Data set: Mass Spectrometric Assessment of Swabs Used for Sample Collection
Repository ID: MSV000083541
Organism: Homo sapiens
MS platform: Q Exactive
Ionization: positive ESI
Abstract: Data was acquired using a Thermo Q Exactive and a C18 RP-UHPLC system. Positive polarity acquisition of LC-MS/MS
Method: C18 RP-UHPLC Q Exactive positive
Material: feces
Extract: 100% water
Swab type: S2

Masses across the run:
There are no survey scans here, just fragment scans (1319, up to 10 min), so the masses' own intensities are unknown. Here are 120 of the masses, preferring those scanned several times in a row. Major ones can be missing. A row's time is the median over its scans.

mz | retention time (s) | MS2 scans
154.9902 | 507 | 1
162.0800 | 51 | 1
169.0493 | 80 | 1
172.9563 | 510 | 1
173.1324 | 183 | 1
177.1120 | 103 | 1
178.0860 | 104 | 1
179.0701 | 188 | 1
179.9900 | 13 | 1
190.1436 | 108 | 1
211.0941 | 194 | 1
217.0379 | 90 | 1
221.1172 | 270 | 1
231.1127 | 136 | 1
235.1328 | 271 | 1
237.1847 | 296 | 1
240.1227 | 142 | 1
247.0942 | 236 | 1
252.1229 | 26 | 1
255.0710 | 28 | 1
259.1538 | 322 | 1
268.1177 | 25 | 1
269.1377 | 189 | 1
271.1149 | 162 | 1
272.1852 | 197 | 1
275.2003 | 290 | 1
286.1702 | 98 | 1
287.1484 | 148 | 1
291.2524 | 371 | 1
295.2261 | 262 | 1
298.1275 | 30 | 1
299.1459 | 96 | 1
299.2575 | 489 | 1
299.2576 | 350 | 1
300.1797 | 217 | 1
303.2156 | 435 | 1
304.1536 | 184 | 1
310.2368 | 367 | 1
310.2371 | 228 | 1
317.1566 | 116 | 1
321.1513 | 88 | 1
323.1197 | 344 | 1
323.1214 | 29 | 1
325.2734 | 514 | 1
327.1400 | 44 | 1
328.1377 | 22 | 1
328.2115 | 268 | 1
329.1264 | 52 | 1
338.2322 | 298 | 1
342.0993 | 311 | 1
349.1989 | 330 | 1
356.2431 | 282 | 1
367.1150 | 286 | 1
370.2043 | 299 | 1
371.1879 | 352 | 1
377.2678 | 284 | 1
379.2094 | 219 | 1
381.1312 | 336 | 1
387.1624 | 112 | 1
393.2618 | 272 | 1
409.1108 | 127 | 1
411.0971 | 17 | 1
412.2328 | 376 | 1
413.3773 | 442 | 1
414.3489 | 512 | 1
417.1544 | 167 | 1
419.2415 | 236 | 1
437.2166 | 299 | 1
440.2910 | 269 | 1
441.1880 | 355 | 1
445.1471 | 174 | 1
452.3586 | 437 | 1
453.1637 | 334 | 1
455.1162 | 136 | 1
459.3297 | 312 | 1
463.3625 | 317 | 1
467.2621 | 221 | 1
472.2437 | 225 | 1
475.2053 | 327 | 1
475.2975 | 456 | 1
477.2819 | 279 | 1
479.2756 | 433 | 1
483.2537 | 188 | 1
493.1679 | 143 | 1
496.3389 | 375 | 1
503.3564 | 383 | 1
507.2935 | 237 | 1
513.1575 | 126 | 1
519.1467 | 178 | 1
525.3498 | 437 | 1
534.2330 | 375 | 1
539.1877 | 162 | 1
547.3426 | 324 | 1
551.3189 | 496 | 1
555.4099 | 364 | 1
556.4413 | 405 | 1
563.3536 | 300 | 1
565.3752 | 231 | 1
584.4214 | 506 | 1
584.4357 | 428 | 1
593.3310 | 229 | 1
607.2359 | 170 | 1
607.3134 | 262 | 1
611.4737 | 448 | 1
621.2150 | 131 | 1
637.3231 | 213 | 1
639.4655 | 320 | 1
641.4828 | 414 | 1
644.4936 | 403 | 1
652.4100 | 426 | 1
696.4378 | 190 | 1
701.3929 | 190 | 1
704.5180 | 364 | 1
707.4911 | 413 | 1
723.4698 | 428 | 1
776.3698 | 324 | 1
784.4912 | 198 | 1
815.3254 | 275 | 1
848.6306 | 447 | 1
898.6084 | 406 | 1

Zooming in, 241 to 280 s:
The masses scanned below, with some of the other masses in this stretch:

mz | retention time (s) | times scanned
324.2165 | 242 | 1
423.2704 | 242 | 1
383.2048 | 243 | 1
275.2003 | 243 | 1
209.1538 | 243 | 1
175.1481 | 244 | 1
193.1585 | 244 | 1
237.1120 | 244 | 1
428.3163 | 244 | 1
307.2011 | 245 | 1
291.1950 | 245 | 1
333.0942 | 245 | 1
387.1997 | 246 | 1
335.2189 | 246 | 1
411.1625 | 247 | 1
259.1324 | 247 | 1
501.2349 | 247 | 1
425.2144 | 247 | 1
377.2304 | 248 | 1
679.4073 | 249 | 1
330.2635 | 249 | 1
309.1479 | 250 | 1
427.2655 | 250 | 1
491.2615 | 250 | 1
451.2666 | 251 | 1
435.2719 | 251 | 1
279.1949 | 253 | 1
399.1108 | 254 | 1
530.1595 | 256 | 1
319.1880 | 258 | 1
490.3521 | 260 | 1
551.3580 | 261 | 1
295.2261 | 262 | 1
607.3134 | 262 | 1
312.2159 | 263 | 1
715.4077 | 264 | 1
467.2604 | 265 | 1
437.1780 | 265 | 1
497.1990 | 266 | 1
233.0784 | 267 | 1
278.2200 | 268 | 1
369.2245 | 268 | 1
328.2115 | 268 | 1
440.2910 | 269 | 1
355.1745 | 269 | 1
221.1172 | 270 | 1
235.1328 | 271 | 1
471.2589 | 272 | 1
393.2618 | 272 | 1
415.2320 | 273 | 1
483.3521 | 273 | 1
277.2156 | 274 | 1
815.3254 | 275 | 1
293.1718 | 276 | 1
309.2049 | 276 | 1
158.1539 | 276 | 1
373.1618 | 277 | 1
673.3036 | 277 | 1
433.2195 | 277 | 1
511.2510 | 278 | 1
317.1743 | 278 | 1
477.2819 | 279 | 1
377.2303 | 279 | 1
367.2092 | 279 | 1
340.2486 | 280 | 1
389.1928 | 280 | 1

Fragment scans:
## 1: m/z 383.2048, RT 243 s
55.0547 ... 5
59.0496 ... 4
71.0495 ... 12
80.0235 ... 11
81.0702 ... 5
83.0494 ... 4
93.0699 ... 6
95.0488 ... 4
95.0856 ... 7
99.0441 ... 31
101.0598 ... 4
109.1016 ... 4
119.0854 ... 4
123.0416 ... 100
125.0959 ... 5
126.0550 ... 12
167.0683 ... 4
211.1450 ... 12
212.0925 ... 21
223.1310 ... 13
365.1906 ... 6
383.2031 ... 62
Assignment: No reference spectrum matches. No formula scored well. Fragments with one fitting formula: 126.0550 C6H8NO2+, 99.0441 C5H7O2+, 95.0856 C7H11+, 93.0699 C7H9+, 71.0495 C4H7O+.

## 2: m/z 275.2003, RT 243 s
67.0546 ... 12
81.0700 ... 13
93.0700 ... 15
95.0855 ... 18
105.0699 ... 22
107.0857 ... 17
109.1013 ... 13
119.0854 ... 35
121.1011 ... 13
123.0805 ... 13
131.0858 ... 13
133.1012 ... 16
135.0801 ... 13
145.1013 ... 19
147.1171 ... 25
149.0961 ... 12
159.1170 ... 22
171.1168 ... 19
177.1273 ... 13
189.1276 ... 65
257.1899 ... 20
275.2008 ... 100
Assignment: Composition C18H27O2+; not identified further.
Assigned peaks: 275.2008 C18H27O2+ precursor; 257.1899 C18H25O+ (H2O lost); 189.1276 C13H17O+ (C5H10O lost); 177.1273 C12H17O+ (C6H10O lost); 171.1168 C13H15+ (C5H12O2 lost); 159.1170 C12H15+ (C6H12O2 lost); 149.0961 C10H13O+ (C8H14O lost); 147.1171 C11H15+ (C7H12O2 lost); 145.1013 C11H13+ (C7H14O2 lost); 135.0801 C9H11O+ (C9H16O lost); 133.1012 C10H13+ (C8H14O2 lost); 131.0858 C10H11+ (C8H16O2 lost); 123.0805 C8H11O+ (C10H16O lost); 121.1011 C9H13+ (C9H14O2 lost); 119.0854 C9H11+ (C9H16O2 lost); 109.1013 C8H13+ (C10H14O2 lost); 107.0857 C8H11+ (C10H16O2 lost); 105.0699 C8H9+ (C10H18O2 lost); 95.0855 C7H11+ (C11H16O2 lost); 93.0700 C7H9+ (C11H18O2 lost); 81.0700 C6H9+ (C12H18O2 lost); 67.0546 C5H7+

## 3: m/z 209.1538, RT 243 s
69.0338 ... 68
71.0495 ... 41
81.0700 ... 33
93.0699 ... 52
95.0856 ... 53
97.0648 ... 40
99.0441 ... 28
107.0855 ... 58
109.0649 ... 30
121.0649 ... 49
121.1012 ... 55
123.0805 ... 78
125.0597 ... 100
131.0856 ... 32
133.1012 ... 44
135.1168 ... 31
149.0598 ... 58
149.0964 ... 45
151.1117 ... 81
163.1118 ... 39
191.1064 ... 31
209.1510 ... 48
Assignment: Ion C13H21O2+, likely [M+H]+ of C13H20O2; structure open.
Assigned peaks: 163.1118 C11H15O+ (C2H6O lost); 151.1117 C10H15O+ (C3H6O lost); 149.0964 C10H13O+ (C3H8O lost); 135.1168 C10H15+ (C3H6O2 lost); 133.1012 C10H13+ (C3H8O2 lost); 131.0856 C10H11+; 125.0597 C7H9O2+ (C6H12 lost); 123.0805 C8H11O+ (C5H10O lost); 121.1012 C9H13+ (C4H8O2 lost); 121.0649 C8H9O+ (C5H12O lost); 109.0649 C7H9O+ (C6H12O lost); 107.0855 C8H11+ (C5H10O2 lost); 99.0441 C5H7O2+ (C8H14 lost); 97.0648 C6H9O+ (C7H12O lost); 95.0856 C7H11+ (C6H10O2 lost); 93.0699 C7H9+ (C6H12O2 lost); 81.0700 C6H9+ (C7H12O2 lost); 71.0495 C4H7O+ (C9H14O lost); 69.0338 C4H5O+ (C9H16O lost)
Candidates for C13H20O2 [M+H]+, with the chance of each: CC(=O)C=CC12OC1(C)CCCC2(C)C, p=10%; hydroxy-beta-ionone, CC(=O)C=CC1=C(C)CC(O)CC1(C)C, p=5%; none of these, p=85%

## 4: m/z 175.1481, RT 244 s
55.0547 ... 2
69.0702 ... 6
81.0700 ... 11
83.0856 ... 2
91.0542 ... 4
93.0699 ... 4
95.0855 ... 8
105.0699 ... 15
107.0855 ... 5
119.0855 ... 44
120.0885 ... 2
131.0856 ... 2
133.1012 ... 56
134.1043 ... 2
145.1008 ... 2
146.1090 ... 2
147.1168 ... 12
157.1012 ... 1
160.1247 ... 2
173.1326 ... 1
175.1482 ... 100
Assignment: Composition C13H19+; not identified further. May be an in-source fragment.
Assigned peaks: 175.1482 C13H19+ precursor; 147.1168 C11H15+ (C2H4 lost); 133.1012 C10H13+ (C3H6 lost); 119.0855 C9H11+ (C4H8 lost); 107.0855 C8H11+ (C5H8 lost); 105.0699 C8H9+ (C5H10 lost); 95.0855 C7H11+ (C6H8 lost); 93.0699 C7H9+ (C6H10 lost); 91.0542 C7H7+ (C6H12 lost); 81.0700 C6H9+ (C7H10 lost); 69.0702 C5H9+ (C8H10 lost); 55.0547 C4H7+ (C9H12 lost)

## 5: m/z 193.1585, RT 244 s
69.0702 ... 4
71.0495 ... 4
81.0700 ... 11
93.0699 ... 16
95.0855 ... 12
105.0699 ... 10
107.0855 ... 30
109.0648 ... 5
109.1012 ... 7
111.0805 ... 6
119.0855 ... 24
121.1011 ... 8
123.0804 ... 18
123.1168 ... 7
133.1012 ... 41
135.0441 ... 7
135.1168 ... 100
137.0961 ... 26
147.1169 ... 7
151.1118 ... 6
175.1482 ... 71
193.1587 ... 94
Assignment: Ion C13H21O+, likely [M+H]+ of C13H20O; structure open.
Assigned peaks: 193.1587 C13H21O+ precursor; 175.1482 C13H19+ (H2O lost); 151.1118 C10H15O+ (C3H6 lost); 147.1169 C11H15+ (C2H6O lost); 137.0961 C9H13O+ (C4H8 lost); 135.1168 C10H15+ (C3H6O lost); 133.1012 C10H13+ (C3H8O lost); 123.1168 C9H15+ (C4H6O lost); 123.0804 C8H11O+ (C5H10 lost); 121.1011 C9H13+ (C4H8O lost); 119.0855 C9H11+ (C4H10O lost); 111.0805 C7H11O+ (C6H10 lost); 109.1012 C8H13+ (C5H8O lost); 109.0648 C7H9O+ (C6H12 lost); 107.0855 C8H11+ (C5H10O lost); 105.0699 C8H9+ (C5H12O lost); 95.0855 C7H11+ (C6H10O lost); 93.0699 C7H9+ (C6H12O lost); 81.0700 C6H9+ (C7H12O lost); 71.0495 C4H7O+ (C9H14 lost); 69.0702 C5H9+ (C8H12O lost)
Candidates for C13H20O [M+H]+, with the chance of each: Ionone, CC(=O)C=CC1C(C)=CCCC1(C)C, p=10%; 1-(3-methyl-6-prop-1-en-2-ylcyclohex-2-en-1-yl)propan-2-one, C=C(C)C1CCC(C)=CC1CC(C)=O, p=5%; pseudoionone, CC(=O)C=CC=C(C)CCC=C(C)C, p=4%; none of these, p=81%

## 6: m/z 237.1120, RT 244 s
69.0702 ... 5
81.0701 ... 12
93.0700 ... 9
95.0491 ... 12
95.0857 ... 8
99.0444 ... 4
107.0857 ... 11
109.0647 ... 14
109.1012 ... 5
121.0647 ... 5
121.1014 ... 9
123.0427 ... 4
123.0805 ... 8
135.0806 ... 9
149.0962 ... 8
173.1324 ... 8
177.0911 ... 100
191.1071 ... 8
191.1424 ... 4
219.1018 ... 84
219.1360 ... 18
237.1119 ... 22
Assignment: Tentative composition C13H17O4+. This spectrum alone may not be enough to confirm it.
Assigned peaks: 237.1119 C13H17O4+ precursor; 219.1018 C13H15O3+ (H2O lost); 191.1071 C12H15O2+ (CH2O2 lost); 177.0911 C11H13O2+ (C2H4O2 lost); 149.0962 C10H13O+ (C3H4O3 lost); 135.0806 C9H11O+ (C4H6O3 lost); 123.0805 C8H11O+ (C5H6O3 lost); 121.1014 C9H13+ (C4H4O4 lost); 121.0647 C8H9O+ (C5H8O3 lost); 109.1012 C8H13+ (C5H4O4 lost); 109.0647 C7H9O+ (C6H8O3 lost); 107.0857 C8H11+ (C5H6O4 lost); 99.0444 C5H7O2+ (C8H10O2 lost); 95.0857 C7H11+ (C6H6O4 lost); 95.0491 C6H7O+ (C7H10O3 lost); 93.0700 C7H9+ (C6H8O4 lost); 81.0701 C6H9+ (C7H8O4 lost); 69.0702 C5H9+ (C8H8O4 lost)

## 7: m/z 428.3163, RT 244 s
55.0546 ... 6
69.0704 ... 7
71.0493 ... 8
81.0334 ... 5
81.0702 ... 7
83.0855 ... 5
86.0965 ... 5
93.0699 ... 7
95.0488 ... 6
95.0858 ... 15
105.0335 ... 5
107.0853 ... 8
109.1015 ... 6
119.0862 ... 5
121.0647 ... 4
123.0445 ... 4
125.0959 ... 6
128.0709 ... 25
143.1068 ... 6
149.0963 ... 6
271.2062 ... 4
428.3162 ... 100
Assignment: Tentative composition C27H42NO3+. This scan alone may not settle the call.
Assigned peaks: 428.3162 C27H42NO3+ precursor; 271.2062 C19H27O+ (C8H15NO2 lost); 149.0963 C10H13O+; 143.1068 C8H15O2+; 128.0709 C6H10NO2+; 125.0959 C8H13O+; 123.0445 C7H7O2+; 121.0647 C8H9O+; 119.0862 C9H11+; 109.1015 C8H13+; 107.0853 C8H11+; 105.0335 C7H5O+; 95.0858 C7H11+; 95.0488 C6H7O+; 93.0699 C7H9+; 86.0965 C5H12N+; 83.0855 C6H11+; 81.0702 C6H9+; 81.0334 C5H5O+; 71.0493 C4H7O+; 69.0704 C5H9+; 55.0546 C4H7+

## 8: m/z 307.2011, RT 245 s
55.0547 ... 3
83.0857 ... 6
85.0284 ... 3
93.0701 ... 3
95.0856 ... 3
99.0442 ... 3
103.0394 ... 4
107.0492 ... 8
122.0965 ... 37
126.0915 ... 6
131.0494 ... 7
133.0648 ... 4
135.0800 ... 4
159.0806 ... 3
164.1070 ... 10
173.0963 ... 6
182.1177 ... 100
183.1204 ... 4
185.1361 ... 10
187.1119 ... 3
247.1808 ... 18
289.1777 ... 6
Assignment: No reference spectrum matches. Tentative formulas, best first: C17H27N2O3+, score 0.39. Precursor loses C2H4O2 to 247.1808. Fragments with one fitting formula: 164.1070 C10H14NO+, 126.0915 C7H12NO+, 122.0965 C8H12N+, 107.0492 C7H7O+, 83.0857 C6H11+.

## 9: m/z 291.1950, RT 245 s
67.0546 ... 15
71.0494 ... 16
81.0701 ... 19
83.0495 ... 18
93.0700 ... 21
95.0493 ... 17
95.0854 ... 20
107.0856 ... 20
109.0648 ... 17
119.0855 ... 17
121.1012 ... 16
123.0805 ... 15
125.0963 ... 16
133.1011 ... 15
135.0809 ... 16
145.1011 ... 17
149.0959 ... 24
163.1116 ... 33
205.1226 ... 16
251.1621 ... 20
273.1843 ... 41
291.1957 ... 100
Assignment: Composition C18H27O3+; not identified further.
Assigned peaks: 291.1957 C18H27O3+ precursor; 273.1843 C18H25O2+ (H2O lost); 205.1226 C13H17O2+ (C5H10O lost); 163.1116 C11H15O+ (C7H12O2 lost); 149.0959 C10H13O+ (C8H14O2 lost); 145.1011 C11H13+ (C7H14O3 lost); 135.0809 C9H11O+ (C9H16O2 lost); 133.1011 C10H13+ (C8H14O3 lost); 125.0963 C8H13O+ (C10H14O2 lost); 123.0805 C8H11O+ (C10H16O2 lost); 121.1012 C9H13+ (C9H14O3 lost); 119.0855 C9H11+ (C9H16O3 lost); 109.0648 C7H9O+ (C11H18O2 lost); 107.0856 C8H11+ (C10H16O3 lost); 95.0854 C7H11+ (C11H16O3 lost); 95.0493 C6H7O+ (C12H20O2 lost); 93.0700 C7H9+ (C11H18O3 lost); 83.0495 C5H7O+; 81.0701 C6H9+; 71.0494 C4H7O+; 67.0546 C5H7+

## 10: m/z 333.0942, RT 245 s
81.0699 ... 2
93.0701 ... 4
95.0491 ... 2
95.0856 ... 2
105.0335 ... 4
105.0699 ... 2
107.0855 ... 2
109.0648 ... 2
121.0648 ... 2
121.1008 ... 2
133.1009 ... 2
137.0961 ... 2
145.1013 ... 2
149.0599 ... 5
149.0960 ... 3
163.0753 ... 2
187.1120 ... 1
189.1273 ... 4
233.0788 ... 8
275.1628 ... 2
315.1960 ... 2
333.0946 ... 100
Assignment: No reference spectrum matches. Tentative formulas, best first: C10H22O10P+, score 0.55; C15H18NaO7+, score 0.24; C12H22KO8+, score 0.12. The first would be C10H21O10P as [M+H]+. Under C10H22O10P+: assigned product ions: 233.0788 C6H18O7P+, 163.0753 C10H11O2+, 149.0960 C10H13O+, 149.0599 C9H9O2+, 137.0961 C9H13O+, 133.1009 C10H13+, 121.1008 C9H13+, 121.0648 C8H9O+, 109.0648 C7H9O+, 107.0855 C8H11+, 105.0699 C8H9+, 105.0335 C7H5O+, 95.0856 C7H11+, 95.0491 C6H7O+, 93.0701 C7H9+, 81.0699 C6H9+.

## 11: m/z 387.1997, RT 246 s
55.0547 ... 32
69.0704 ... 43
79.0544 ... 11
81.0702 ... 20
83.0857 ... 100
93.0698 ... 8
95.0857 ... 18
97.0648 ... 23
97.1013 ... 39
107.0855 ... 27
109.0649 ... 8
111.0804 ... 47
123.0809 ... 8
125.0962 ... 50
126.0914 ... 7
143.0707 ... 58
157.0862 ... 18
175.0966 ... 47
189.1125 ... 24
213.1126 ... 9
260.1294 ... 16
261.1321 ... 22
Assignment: Ion C19H31O8+, likely [M+H]+ of C19H30O8; structure open.
Assigned peaks: 213.1126 C11H17O4+ (C8H14O4 lost); 189.1125 C9H17O4+ (C10H14O4 lost); 175.0966 C8H15O4+; 157.0862 C8H13O3+; 143.0707 C7H11O3+; 125.0962 C8H13O+; 123.0809 C8H11O+; 111.0804 C7H11O+; 109.0649 C7H9O+; 107.0855 C8H11+; 97.1013 C7H13+; 97.0648 C6H9O+; 95.0857 C7H11+; 93.0698 C7H9+; 83.0857 C6H11+; 81.0702 C6H9+; 79.0544 C6H7+; 69.0704 C5H9+; 55.0547 C4H7+

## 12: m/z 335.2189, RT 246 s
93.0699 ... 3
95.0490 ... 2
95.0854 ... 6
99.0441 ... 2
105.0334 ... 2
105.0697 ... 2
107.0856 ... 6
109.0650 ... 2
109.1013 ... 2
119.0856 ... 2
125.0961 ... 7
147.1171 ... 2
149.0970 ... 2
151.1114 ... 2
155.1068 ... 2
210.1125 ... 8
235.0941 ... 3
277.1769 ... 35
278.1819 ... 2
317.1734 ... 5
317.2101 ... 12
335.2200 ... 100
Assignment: Ion C18H32NaO4+, likely [M+Na]+ of C18H32O4; structure open. This scan alone may not settle the call.
Assigned peaks: 335.2200 C18H32NaO4+ precursor; 317.2101 C18H30NaO3+ (H2O lost); 277.1769 C15H26NaO3+ (C3H6O lost); 235.0941 C11H16NaO4+ (C7H16 lost); 155.1068 C9H15O2+ (C9H17NaO2 lost); 151.1114 C10H15O+ (C8H17NaO3 lost); 149.0970 C10H13O+; 147.1171 C11H15+; 125.0961 C8H13O+; 119.0856 C9H11+; 109.1013 C8H13+; 109.0650 C7H9O+; 107.0856 C8H11+; 105.0697 C8H9+; 105.0334 C7H5O+; 99.0441 C5H7O2+; 95.0854 C7H11+; 95.0490 C6H7O+; 93.0699 C7H9+

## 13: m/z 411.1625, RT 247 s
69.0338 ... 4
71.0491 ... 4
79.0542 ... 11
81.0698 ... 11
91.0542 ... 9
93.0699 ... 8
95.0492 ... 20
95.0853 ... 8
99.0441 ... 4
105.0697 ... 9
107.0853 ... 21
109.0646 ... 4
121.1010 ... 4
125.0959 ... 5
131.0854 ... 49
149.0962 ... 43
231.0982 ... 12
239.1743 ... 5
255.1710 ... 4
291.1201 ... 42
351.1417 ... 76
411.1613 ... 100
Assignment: Ion C18H28NaO9+, likely [M+Na]+ of C18H28O9; structure open.
Assigned peaks: 411.1613 C18H28NaO9+ precursor; 351.1417 C16H24NaO7+ (C2H4O2 lost); 291.1201 C14H20NaO5+ (C4H8O4 lost); 255.1710 C16H24NaO+ (C2H4O8 lost); 231.0982 C12H16NaO3+ (C6H12O6 lost); 149.0962 C10H13O+; 131.0854 C10H11+; 125.0959 C8H13O+; 121.1010 C9H13+; 109.0646 C7H9O+; 107.0853 C8H11+; 105.0697 C8H9+; 99.0441 C5H7O2+; 95.0853 C7H11+; 95.0492 C6H7O+; 93.0699 C7H9+; 91.0542 C7H7+; 81.0698 C6H9+; 79.0542 C6H7+; 71.0491 C4H7O+; 69.0338 C4H5O+

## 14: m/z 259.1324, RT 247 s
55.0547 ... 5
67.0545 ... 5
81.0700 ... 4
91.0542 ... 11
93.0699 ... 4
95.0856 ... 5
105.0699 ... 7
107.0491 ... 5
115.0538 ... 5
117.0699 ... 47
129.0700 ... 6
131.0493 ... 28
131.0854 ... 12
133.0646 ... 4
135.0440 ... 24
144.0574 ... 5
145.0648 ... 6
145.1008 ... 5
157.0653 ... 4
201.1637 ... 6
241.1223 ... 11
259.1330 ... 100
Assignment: Composition C16H19O3+; not identified further.
Assigned peaks: 259.1330 C16H19O3+ precursor; 241.1223 C16H17O2+ (H2O lost); 157.0653 C11H9O+ (C5H10O2 lost); 145.1008 C11H13+ (C5H6O3 lost); 145.0648 C10H9O+ (C6H10O2 lost); 144.0574 C10H8O+•; 135.0440 C8H7O2+ (C8H12O lost); 133.0646 C9H9O+ (C7H10O2 lost); 131.0854 C10H11+ (C6H8O3 lost); 131.0493 C9H7O+ (C7H12O2 lost); 129.0700 C10H9+ (C6H10O3 lost); 117.0699 C9H9+ (C7H10O3 lost); 115.0538 C9H7+ (C7H12O3 lost); 107.0491 C7H7O+ (C9H12O2 lost); 105.0699 C8H9+ (C8H10O3 lost); 95.0856 C7H11+ (C9H8O3 lost); 93.0699 C7H9+ (C9H10O3 lost); 91.0542 C7H7+ (C9H12O3 lost); 81.0700 C6H9+ (C10H10O3 lost); 67.0545 C5H7+ (C11H12O3 lost); 55.0547 C4H7+

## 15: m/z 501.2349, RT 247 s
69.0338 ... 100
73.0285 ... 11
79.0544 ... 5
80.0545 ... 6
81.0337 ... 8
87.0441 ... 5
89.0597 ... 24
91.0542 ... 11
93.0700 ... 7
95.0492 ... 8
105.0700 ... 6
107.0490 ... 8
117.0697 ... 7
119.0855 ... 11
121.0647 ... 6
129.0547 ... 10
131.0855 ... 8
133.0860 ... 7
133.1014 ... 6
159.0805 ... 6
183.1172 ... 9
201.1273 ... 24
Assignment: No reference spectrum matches. Tentative formulas, best first: C23H38N2O8P+, score 0.11. Fragments with one fitting formula: 133.1014 C10H13+, 133.0860 C6H13O3+, 131.0855 C10H11+, 129.0547 C6H9O3+, 121.0647 C8H9O+, 119.0855 C9H11+, 117.0697 C9H9+, 105.0700 C8H9+, 95.0492 C6H7O+, 93.0700 C7H9+, 91.0542 C7H7+, 89.0597 C4H9O2+, 87.0441 C4H7O2+, 81.0337 C5H5O+, 79.0544 C6H7+, 73.0285 C3H5O2+, 69.0338 C4H5O+. Often a marker: 89.0597 (polyethylene glycol unit); isomers are possible.

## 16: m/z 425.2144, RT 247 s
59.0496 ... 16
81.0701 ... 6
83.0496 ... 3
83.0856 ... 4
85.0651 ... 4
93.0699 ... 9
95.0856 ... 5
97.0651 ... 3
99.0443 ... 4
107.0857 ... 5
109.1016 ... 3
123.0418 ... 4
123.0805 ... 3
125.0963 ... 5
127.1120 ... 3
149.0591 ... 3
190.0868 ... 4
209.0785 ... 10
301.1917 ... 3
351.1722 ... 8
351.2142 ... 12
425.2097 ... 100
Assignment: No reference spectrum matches. No formula scored well. Precursor loses C2H2O3 to 351.2142. Fragments with one fitting formula: 127.1120 C8H15O+, 125.0963 C8H13O+, 123.0805 C8H11O+, 109.1016 C8H13+, 107.0857 C8H11+, 99.0443 C5H7O2+, 97.0651 C6H9O+, 95.0856 C7H11+, 93.0699 C7H9+, 85.0651 C5H9O+, 83.0856 C6H11+, 83.0496 C5H7O+, 81.0701 C6H9+, 59.0496 C3H7O+.

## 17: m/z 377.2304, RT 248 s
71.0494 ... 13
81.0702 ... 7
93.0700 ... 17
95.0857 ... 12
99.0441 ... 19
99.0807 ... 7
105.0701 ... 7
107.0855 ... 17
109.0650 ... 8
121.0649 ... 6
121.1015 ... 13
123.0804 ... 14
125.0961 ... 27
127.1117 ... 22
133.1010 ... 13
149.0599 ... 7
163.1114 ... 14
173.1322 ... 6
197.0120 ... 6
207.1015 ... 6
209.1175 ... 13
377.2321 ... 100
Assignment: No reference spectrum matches. No formula scored well. Fragments with one fitting formula: 173.1322 C13H17+, 133.1010 C10H13+, 127.1117 C8H15O+, 125.0961 C8H13O+, 123.0804 C8H11O+, 121.1015 C9H13+, 121.0649 C8H9O+, 109.0650 C7H9O+, 107.0855 C8H11+, 105.0701 C8H9+, 99.0807 C6H11O+, 99.0441 C5H7O2+, 95.0857 C7H11+, 93.0700 C7H9+, 81.0702 C6H9+, 71.0494 C4H7O+.

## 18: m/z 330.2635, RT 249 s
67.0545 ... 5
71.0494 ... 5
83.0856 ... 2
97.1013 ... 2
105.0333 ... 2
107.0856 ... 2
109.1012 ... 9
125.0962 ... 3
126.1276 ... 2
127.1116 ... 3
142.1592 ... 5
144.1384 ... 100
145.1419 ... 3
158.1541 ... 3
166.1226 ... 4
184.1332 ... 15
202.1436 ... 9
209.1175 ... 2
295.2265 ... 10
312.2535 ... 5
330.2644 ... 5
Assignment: Comes out with scan 12, and together they fit one molecule, C18H32O4, as [M+Na]+ there and [M+NH4]+ here. The ion is then C18H36NO4+.
Assigned peaks: 330.2644 C18H36NO4+ precursor; 312.2535 C18H34NO3+ (H2O lost); 295.2265 C18H31O3+ (H2O + NH3 lost); 202.1436 C10H20NO3+ (C8H16O lost); 184.1332 C10H18NO2+ (C8H18O2 lost); 166.1226 C10H16NO+; 144.1384 C8H18NO+ (C10H18O3 lost); 142.1592 C9H20N+ (C9H16O4 lost); 109.1012 C8H13+; 71.0494 C4H7O+; 67.0545 C5H7+

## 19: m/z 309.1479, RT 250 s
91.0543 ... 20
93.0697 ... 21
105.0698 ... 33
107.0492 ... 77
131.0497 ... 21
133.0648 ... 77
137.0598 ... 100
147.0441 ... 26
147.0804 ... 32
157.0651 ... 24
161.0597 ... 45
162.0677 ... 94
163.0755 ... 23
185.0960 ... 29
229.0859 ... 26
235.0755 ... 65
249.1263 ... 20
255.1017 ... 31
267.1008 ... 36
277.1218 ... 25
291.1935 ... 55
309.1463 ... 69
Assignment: Composition C20H21O3+; not identified further.
Assigned peaks: 309.1463 C20H21O3+ precursor; 277.1218 C19H17O2+ (CH4O lost); 267.1008 C17H15O3+ (C3H6 lost); 255.1017 C16H15O3+ (C4H6 lost); 249.1263 C18H17O+ (C2H4O2 lost); 235.0755 C16H11O2+ (C4H10O lost); 229.0859 C14H13O3+ (C6H8 lost); 185.0960 C13H13O+ (C7H8O2 lost); 163.0755 C10H11O2+ (C10H10O lost); 162.0677 C10H10O2+•; 161.0597 C10H9O2+ (C10H12O lost); 157.0651 C11H9O+ (C9H12O2 lost); 147.0804 C10H11O+ (C10H10O2 lost); 147.0441 C9H7O2+ (C11H14O lost); 137.0598 C8H9O2+ (C12H12O lost); 133.0648 C9H9O+ (C11H12O2 lost); 131.0497 C9H7O+ (C11H14O2 lost); 107.0492 C7H7O+; 105.0698 C8H9+; 93.0697 C7H9+; 91.0543 C7H7+

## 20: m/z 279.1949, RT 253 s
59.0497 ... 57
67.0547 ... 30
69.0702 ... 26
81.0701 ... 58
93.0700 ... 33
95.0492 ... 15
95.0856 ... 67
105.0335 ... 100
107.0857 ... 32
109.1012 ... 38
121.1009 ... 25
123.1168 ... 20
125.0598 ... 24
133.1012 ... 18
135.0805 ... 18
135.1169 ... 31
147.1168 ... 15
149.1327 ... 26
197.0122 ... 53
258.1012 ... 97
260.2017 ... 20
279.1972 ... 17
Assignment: Ion C17H27O3+, likely [M+H]+ of C17H26O3; structure open.
Assigned peaks: 279.1972 C17H27O3+ precursor; 149.1327 C11H17+ (C6H10O3 lost); 147.1168 C11H15+ (C6H12O3 lost); 135.1169 C10H15+ (C7H12O3 lost); 135.0805 C9H11O+ (C8H16O2 lost); 133.1012 C10H13+ (C7H14O3 lost); 125.0598 C7H9O2+ (C10H18O lost); 123.1168 C9H15+ (C8H12O3 lost); 121.1009 C9H13+ (C8H14O3 lost); 109.1012 C8H13+ (C9H14O3 lost); 107.0857 C8H11+ (C9H16O3 lost); 105.0335 C7H5O+ (C10H22O2 lost); 95.0856 C7H11+ (C10H16O3 lost); 95.0492 C6H7O+ (C11H20O2 lost); 93.0700 C7H9+ (C10H18O3 lost); 81.0701 C6H9+ (C11H18O3 lost); 69.0702 C5H9+; 67.0547 C5H7+; 59.0497 C3H7O+

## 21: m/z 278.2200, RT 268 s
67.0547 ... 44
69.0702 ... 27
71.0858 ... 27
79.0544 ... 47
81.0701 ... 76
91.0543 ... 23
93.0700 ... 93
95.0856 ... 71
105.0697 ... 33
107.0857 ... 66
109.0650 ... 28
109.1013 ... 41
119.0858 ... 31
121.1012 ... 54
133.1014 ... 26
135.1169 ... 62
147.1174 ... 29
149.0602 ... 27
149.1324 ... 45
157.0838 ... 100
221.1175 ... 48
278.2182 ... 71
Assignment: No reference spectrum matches. No formula scored well. Fragments with one fitting formula: 109.1013 C8H13+, 95.0856 C7H11+, 81.0701 C6H9+, 71.0858 C5H11+, 69.0702 C5H9+, 67.0547 C5H7+.

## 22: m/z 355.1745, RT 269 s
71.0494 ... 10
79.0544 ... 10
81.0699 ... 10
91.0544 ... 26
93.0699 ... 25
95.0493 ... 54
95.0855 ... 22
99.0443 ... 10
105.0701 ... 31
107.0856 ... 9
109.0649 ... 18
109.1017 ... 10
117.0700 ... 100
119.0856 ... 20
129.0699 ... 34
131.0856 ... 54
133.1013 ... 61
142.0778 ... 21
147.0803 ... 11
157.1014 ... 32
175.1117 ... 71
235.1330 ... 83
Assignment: Ion C18H27O7+, likely [M+H]+ of C18H26O7; structure open.
Assigned peaks: 235.1330 C14H19O3+ (C4H8O4 lost); 175.1117 C12H15O+ (C6H12O6 lost); 157.1014 C12H13+ (C6H14O7 lost); 147.0803 C10H11O+; 142.0778 C11H10+•; 133.1013 C10H13+; 131.0856 C10H11+; 129.0699 C10H9+; 119.0856 C9H11+; 117.0700 C9H9+; 109.1017 C8H13+; 109.0649 C7H9O+; 107.0856 C8H11+; 105.0701 C8H9+; 99.0443 C5H7O2+; 95.0855 C7H11+; 95.0493 C6H7O+; 93.0699 C7H9+; 91.0544 C7H7+; 81.0699 C6H9+; 79.0544 C6H7+; 71.0494 C4H7O+

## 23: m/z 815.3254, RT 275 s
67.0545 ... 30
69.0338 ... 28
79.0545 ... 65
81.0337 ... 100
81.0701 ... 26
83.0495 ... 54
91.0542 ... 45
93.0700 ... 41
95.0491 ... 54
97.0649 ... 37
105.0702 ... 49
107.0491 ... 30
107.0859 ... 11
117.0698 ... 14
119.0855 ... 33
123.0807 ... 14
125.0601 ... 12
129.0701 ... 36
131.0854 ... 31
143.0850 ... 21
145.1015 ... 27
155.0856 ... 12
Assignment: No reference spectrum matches. No formula scored well. Fragments with one fitting formula: 155.0856 C12H11+, 145.1015 C11H13+, 143.0850 C11H11+, 131.0854 C10H11+, 129.0701 C10H9+, 125.0601 C7H9O2+, 123.0807 C8H11O+, 119.0855 C9H11+, 117.0698 C9H9+, 107.0859 C8H11+, 107.0491 C7H7O+, 105.0702 C8H9+, 97.0649 C6H9O+, 95.0491 C6H7O+, 93.0700 C7H9+, 91.0542 C7H7+, 83.0495 C5H7O+, 81.0701 C6H9+, 81.0337 C5H5O+, 79.0545 C6H7+, 69.0338 C4H5O+, 67.0545 C5H7+. Often a marker: 91.0542 (benzyl or tropylium); isomers are possible.

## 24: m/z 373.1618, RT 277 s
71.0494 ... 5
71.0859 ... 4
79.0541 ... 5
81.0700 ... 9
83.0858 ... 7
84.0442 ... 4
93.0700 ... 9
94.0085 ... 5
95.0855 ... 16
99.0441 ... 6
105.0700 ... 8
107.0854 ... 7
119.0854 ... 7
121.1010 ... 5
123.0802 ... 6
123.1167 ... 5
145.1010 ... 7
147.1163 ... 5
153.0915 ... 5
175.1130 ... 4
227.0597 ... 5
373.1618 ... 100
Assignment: Tentative composition C19H26NaO6+.
Assigned peaks: 373.1618 C19H26NaO6+ precursor; 153.0915 C9H13O2+; 147.1163 C11H15+; 145.1010 C11H13+; 123.1167 C9H15+; 123.0802 C8H11O+; 121.1010 C9H13+; 119.0854 C9H11+; 107.0854 C8H11+; 105.0700 C8H9+; 99.0441 C5H7O2+; 95.0855 C7H11+; 93.0700 C7H9+; 83.0858 C6H11+; 81.0700 C6H9+; 79.0541 C6H7+; 71.0859 C5H11+; 71.0494 C4H7O+

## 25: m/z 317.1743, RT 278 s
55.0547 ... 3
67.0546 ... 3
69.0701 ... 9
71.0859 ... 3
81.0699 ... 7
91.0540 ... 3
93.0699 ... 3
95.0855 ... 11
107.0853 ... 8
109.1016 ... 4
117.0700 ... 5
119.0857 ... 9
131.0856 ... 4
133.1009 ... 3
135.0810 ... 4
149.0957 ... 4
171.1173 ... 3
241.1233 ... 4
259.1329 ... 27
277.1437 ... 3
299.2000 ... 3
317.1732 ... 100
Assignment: Tentative composition C19H25O4+.
Assigned peaks: 317.1732 C19H25O4+ precursor; 277.1437 C16H21O4+ (C3H4 lost); 259.1329 C16H19O3+ (C3H6O lost); 241.1233 C16H17O2+ (C3H8O2 lost); 171.1173 C13H15+ (C6H10O4 lost); 149.0957 C10H13O+ (C9H12O3 lost); 135.0810 C9H11O+ (C10H14O3 lost); 133.1009 C10H13+ (C9H12O4 lost); 131.0856 C10H11+ (C9H14O4 lost); 119.0857 C9H11+ (C10H14O4 lost); 117.0700 C9H9+; 109.1016 C8H13+; 107.0853 C8H11+; 95.0855 C7H11+; 93.0699 C7H9+; 91.0540 C7H7+; 81.0699 C6H9+; 71.0859 C5H11+; 69.0701 C5H9+; 67.0546 C5H7+; 55.0547 C4H7+

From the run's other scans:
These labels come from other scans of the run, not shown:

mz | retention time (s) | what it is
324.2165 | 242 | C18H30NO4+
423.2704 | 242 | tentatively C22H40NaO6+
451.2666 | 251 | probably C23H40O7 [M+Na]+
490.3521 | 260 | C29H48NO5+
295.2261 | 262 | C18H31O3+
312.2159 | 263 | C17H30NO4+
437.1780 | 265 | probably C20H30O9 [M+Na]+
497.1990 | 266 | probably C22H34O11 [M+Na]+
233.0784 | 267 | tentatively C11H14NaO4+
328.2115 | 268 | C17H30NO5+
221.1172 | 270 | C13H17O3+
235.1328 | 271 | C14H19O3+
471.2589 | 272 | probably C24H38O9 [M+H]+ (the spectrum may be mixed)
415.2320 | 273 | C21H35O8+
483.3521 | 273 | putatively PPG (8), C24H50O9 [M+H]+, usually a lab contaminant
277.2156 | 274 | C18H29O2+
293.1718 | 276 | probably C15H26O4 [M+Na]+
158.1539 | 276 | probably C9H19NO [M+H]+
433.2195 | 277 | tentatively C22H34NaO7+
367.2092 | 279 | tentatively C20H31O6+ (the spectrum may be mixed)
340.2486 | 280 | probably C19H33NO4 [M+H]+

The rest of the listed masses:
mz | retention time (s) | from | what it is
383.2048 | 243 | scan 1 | unlabelled
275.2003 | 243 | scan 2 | C18H27O2+
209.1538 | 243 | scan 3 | probably C13H20O2 [M+H]+
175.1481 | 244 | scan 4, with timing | probably [M+H-H2O]+ of the molecule that gives 193.1585 (C13H20O)
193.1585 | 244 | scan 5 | probably C13H20O [M+H]+
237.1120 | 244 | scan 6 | tentatively C13H17O4+
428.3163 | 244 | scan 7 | tentatively C27H42NO3+
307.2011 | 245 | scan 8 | unlabelled
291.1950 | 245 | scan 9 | C18H27O3+
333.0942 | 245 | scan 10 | unlabelled
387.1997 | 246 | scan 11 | probably C19H30O8 [M+H]+
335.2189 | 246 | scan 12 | probably C18H32O4 [M+Na]+
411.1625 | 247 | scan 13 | probably C18H28O9 [M+Na]+
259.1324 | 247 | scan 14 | C16H19O3+
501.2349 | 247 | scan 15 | unlabelled
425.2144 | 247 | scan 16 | unlabelled
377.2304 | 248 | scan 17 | unlabelled
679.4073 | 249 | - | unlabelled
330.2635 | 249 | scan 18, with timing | probably [M+NH4]+ of the molecule that gives 335.2189 (C18H32O4)
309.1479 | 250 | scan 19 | C20H21O3+
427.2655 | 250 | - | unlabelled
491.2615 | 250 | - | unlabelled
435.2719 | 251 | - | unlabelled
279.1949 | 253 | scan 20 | probably C17H26O3 [M+H]+
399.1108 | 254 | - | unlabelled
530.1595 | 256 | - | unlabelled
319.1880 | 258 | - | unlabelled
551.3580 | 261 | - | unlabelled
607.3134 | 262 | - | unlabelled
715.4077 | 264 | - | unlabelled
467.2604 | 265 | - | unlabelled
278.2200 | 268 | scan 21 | unlabelled
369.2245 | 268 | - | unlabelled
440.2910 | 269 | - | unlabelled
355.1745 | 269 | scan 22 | probably C18H26O7 [M+H]+
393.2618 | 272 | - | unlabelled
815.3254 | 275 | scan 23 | unlabelled
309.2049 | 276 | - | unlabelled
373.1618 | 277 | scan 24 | tentatively C19H26NaO6+
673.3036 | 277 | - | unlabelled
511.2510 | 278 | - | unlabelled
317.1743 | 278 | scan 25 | tentatively C19H25O4+
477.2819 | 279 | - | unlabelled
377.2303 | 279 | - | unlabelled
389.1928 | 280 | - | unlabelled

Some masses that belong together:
- At 244 s, 2 masses probably come from one molecule, C13H20O: 193.1585 [M+H]+ and 175.1481 [M+H-H2O]+.
- At 246 s, 2 masses probably come from one molecule, C18H32O4: 335.2189 [M+Na]+ and 330.2635 [M+NH4]+.